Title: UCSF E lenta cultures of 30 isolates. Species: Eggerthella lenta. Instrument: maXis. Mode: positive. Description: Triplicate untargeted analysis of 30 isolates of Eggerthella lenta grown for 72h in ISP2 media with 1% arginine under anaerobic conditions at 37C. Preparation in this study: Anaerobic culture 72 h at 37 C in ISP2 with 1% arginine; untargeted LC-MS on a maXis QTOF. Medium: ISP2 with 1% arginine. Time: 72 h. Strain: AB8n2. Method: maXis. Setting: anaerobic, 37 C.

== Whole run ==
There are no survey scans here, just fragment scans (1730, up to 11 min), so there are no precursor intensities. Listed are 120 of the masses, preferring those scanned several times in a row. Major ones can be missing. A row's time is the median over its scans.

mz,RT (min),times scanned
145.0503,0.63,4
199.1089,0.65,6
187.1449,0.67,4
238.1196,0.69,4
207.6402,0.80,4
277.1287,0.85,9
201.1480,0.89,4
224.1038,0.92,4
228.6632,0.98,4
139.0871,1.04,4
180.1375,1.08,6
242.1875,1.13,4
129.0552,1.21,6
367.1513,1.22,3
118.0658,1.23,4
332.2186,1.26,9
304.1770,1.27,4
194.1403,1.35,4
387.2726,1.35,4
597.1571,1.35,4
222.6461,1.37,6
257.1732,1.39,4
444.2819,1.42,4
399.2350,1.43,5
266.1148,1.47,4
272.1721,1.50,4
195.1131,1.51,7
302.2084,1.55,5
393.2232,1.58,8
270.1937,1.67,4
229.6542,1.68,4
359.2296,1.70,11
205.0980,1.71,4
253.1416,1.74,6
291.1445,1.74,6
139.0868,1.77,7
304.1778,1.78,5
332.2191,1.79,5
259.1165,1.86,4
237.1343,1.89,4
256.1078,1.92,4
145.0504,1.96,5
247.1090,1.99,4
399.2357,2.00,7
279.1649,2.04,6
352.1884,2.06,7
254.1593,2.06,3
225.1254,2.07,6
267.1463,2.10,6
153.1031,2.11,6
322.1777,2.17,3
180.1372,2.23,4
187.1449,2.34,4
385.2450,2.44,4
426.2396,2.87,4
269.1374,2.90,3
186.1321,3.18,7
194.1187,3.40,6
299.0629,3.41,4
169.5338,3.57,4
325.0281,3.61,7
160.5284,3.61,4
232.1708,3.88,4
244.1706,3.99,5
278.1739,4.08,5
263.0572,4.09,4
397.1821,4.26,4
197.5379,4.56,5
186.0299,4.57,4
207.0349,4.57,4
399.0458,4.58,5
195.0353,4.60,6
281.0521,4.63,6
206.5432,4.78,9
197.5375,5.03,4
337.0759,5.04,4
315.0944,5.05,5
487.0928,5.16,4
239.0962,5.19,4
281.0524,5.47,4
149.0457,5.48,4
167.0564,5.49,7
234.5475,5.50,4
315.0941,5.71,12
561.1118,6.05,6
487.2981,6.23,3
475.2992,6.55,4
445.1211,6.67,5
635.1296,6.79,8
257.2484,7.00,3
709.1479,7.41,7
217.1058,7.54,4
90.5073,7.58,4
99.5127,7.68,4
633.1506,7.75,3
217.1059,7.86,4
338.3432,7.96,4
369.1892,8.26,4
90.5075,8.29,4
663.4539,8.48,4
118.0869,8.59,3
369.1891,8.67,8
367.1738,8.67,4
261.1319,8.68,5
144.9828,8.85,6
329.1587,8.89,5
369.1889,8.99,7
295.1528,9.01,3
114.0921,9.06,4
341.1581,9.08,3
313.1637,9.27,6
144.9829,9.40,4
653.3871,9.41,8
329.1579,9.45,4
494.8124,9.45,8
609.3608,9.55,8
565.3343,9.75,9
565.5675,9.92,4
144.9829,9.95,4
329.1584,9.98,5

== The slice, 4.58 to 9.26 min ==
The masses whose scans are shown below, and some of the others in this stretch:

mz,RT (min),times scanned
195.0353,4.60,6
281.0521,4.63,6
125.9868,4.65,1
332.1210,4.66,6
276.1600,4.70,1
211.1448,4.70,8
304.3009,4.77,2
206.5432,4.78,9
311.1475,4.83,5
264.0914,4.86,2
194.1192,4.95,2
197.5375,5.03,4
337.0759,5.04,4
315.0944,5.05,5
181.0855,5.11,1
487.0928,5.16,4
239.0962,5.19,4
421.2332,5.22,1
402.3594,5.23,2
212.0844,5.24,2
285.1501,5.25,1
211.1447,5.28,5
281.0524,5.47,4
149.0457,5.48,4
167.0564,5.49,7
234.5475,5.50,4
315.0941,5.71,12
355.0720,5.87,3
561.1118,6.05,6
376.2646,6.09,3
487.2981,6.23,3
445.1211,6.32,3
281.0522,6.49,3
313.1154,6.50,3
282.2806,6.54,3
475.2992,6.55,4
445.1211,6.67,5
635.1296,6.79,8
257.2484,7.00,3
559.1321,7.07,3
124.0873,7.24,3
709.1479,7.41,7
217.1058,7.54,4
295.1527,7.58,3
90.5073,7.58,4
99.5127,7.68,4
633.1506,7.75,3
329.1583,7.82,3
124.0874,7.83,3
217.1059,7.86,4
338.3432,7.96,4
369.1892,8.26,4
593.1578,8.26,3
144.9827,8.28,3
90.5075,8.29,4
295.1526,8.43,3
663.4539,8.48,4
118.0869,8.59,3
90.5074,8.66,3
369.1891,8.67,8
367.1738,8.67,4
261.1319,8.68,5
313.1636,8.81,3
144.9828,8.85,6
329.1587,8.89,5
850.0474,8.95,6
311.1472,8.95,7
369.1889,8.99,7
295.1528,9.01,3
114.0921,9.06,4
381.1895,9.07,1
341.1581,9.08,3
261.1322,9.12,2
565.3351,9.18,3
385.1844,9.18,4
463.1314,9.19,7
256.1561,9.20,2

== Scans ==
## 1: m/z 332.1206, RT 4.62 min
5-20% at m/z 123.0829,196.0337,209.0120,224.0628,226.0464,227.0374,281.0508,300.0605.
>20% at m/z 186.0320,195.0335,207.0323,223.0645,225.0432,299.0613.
Likely siloxane background ion.

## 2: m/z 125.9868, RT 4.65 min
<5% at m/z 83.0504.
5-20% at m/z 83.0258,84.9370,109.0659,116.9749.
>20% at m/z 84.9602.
Probably not a sample metabolite as such: calcium adduct ion, CaC3H4NO2+.

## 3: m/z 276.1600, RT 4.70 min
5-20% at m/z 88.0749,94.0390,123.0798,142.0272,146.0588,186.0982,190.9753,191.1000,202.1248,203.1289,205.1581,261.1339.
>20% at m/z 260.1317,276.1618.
Best ion formula, uncertain: C16H22NO3+.

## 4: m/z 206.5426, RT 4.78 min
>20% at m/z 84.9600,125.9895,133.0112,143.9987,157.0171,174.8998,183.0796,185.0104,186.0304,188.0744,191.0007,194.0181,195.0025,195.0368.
Formula: undetermined. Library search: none.

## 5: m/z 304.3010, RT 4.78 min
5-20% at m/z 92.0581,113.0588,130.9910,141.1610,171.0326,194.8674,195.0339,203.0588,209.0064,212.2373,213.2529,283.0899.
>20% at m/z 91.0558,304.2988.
Best ion formula, uncertain: C21H38N+. Much of the strong signal is not assigned to this ion.

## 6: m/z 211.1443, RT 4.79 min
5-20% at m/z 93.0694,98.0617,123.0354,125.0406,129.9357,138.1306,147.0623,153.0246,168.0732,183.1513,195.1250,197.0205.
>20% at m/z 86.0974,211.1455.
Best ion formula, uncertain: C11H19N2O2+.

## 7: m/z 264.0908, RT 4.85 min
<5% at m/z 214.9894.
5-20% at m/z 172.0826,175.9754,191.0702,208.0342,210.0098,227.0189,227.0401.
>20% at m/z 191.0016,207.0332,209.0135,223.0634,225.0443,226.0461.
Likely siloxane background ion.

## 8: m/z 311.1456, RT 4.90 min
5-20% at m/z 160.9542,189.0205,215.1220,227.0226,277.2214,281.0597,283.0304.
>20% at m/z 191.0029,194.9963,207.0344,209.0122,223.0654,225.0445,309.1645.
Likely siloxane background ion. This scan alone may not settle the call.

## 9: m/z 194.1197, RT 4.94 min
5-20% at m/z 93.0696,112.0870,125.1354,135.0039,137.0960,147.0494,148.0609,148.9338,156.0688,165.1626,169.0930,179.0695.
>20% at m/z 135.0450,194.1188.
Losses from the precursor: C3H9N to 135.0450. Formula: undetermined. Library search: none.

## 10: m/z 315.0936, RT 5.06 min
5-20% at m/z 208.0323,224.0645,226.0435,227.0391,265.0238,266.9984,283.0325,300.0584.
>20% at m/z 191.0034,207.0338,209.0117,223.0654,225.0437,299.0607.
Likely siloxane background ion.

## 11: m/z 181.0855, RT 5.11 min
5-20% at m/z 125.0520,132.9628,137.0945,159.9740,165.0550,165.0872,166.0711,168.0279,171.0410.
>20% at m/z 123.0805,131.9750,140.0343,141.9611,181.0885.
Losses from the precursor: CO2 to 137.0945. Formula: undetermined. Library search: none.

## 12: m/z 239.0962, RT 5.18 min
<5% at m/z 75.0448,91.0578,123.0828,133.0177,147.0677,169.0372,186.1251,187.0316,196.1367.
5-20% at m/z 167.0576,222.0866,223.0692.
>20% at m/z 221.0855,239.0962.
Likely siloxane background ion. This scan alone may not settle the call.

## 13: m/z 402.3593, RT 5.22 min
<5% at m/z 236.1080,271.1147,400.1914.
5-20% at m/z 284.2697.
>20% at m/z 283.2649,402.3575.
Best ion formula, uncertain: C23H48NO4+.
Annotated peaks: 283.2649: C18H35O2+; 402.3575: C23H48NO4+ precursor

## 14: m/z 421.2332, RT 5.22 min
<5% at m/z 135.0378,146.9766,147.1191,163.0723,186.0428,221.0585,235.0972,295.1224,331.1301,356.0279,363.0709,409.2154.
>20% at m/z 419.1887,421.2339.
Best ion formula, uncertain: C18H39NaO7P+.

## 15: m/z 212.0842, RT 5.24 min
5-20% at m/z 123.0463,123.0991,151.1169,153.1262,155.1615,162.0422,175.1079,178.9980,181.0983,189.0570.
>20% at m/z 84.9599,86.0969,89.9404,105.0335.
Best ion formula, uncertain: C11H15ClNO+.

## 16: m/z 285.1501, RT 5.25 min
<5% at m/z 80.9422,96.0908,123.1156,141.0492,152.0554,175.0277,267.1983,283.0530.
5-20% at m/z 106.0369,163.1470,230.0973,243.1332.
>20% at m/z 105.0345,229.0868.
Best ion formula, uncertain: C18H21O3+.
Annotated peaks: 105.0345: C7H5O+; 229.0868: C14H13O3+ (C4H8 lost)

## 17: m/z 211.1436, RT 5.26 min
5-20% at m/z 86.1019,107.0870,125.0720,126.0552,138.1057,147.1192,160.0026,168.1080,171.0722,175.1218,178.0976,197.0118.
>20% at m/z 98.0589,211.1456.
Ion formula C11H19N2O2+; adduct and structure open. This scan alone may not settle the call.

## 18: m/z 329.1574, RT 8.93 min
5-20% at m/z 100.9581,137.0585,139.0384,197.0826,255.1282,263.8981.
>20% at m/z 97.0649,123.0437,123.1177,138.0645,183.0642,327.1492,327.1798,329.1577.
Best ion formula, uncertain: C14H26NaO7+. This ion alone may not settle the call.

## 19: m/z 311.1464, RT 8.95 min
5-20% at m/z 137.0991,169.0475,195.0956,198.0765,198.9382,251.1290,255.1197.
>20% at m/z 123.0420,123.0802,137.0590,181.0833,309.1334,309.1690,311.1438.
Formula: undetermined. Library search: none.

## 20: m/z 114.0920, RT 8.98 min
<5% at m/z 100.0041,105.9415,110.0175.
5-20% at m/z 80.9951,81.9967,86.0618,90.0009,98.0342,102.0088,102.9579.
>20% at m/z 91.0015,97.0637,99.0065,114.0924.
Best ion formula, uncertain: C6H12NO+.

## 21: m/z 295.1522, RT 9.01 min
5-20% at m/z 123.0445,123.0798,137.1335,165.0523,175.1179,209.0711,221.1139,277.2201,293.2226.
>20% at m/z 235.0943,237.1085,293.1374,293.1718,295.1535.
Low-mass fragments fit 137.1335 C10H17+. Formula: undetermined. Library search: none.

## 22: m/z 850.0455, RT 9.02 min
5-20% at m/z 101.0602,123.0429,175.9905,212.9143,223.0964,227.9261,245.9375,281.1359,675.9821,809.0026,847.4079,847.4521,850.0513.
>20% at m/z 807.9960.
Losses from the precursor: C3H6 to 807.9960. Low-mass fragments fit 101.0602 C5H9O2+. Formula: undetermined. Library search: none.

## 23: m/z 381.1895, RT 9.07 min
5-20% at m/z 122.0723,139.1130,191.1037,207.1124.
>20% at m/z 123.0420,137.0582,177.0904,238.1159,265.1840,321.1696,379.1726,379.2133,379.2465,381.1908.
Best ion formula, uncertain: C20H29O7+. This spectrum alone may not be enough to confirm it. Much of the strong signal is not assigned to this ion.

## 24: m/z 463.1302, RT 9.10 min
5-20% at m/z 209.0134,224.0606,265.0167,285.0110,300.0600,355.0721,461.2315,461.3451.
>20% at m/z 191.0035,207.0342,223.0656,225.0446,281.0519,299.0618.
Formula: undetermined. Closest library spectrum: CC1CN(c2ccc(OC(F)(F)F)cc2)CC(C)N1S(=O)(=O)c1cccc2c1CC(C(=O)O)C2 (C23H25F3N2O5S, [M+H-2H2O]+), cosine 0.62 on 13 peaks; too weak to name it.

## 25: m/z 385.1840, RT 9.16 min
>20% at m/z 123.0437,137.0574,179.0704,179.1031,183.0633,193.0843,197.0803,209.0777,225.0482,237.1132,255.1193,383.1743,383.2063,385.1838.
Best ion formula, uncertain: C19H29O8+. This scan alone may not settle the call. Much of the strong signal is not assigned to this ion.

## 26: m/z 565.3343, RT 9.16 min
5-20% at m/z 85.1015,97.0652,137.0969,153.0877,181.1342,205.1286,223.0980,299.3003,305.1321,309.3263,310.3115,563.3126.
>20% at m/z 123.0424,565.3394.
Low-mass fragments fit 137.0969 C9H13O+, 97.0652 C6H9O+, 85.1015 C6H13+. Formula: undetermined. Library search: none.

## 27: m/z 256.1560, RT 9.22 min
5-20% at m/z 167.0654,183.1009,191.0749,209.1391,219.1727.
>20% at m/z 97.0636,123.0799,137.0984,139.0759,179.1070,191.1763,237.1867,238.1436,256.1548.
Best ion formula, uncertain: C13H22NO4+. This scan alone may not settle the call.

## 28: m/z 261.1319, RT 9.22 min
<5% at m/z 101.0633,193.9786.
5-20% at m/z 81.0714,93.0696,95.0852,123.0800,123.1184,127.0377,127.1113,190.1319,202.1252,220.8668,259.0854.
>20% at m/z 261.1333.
Low-mass fragments fit 95.0852 C7H11+, 93.0696 C7H9+. Formula: undetermined. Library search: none.

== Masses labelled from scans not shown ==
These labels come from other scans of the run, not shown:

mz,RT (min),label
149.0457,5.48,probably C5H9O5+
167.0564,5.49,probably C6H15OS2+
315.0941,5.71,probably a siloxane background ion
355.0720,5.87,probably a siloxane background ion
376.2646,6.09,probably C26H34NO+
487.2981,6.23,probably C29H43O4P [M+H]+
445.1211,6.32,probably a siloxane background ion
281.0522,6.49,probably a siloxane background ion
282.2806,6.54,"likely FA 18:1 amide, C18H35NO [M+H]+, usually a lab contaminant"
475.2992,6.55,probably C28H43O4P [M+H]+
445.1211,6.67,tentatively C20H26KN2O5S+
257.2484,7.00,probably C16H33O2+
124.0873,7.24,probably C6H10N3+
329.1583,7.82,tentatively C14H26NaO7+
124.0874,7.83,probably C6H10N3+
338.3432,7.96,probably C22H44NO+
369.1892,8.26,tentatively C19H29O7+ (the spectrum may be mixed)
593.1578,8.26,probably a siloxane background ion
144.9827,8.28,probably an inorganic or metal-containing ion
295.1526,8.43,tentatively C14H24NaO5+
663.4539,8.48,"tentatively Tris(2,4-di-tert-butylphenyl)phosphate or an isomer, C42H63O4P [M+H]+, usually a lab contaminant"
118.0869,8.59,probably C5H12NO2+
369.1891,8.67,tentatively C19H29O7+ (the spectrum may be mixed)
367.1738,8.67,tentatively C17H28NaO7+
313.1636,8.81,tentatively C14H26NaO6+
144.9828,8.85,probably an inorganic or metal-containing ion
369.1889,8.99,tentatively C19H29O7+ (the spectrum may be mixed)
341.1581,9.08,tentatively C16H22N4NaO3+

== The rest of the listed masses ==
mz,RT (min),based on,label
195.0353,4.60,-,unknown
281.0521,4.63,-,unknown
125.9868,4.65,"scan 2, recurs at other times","probably a calcium adduct ion (perhaps background, or a peak's tail)"
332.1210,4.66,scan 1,probably a siloxane background ion
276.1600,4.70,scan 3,tentatively C16H22NO3+
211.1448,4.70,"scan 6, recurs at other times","tentatively C11H19N2O2+ (perhaps background, or a peak's tail)"
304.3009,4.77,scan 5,tentatively C21H38N+ (the spectrum may be mixed)
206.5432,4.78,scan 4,unknown
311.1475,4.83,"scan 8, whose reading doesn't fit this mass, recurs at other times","unknown (perhaps background, or a peak's tail)"
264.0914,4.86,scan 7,probably a siloxane background ion
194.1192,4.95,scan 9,unknown
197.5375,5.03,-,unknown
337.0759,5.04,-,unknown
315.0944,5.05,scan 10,probably a siloxane background ion
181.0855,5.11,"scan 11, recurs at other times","unknown (perhaps background, or a peak's tail)"
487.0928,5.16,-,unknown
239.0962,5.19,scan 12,probably a siloxane background ion
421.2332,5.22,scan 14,tentatively C18H39NaO7P+
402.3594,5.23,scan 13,tentatively C23H48NO4+
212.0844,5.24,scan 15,tentatively C11H15ClNO+
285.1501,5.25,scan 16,tentatively C18H21O3+
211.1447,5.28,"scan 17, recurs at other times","probably C11H19N2O2+ (perhaps background, or a peak's tail)"
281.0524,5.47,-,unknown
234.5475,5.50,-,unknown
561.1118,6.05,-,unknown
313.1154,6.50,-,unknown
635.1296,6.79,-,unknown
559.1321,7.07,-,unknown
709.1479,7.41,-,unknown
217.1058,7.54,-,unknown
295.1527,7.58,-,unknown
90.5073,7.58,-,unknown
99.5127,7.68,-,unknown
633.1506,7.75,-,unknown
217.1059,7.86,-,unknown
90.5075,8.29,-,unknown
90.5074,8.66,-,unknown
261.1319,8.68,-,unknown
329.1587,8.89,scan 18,tentatively C14H26NaO7+
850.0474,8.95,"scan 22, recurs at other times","unknown (perhaps background, or a peak's tail)"
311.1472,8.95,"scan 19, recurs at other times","unknown (perhaps background, or a peak's tail)"
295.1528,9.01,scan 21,unknown
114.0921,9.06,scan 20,tentatively C6H12NO+
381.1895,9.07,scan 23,tentatively C20H29O7+ (the spectrum may be mixed)
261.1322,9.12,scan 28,unknown
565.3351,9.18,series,"likely a PEG-type polymer or detergent, in a series with steps of C2H4O"
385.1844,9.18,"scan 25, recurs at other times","tentatively C19H29O8+ (the spectrum may be mixed) (perhaps background, or a peak's tail)"
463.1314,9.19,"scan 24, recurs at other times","unknown (perhaps background, or a peak's tail)"
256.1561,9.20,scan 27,tentatively C13H22NO4+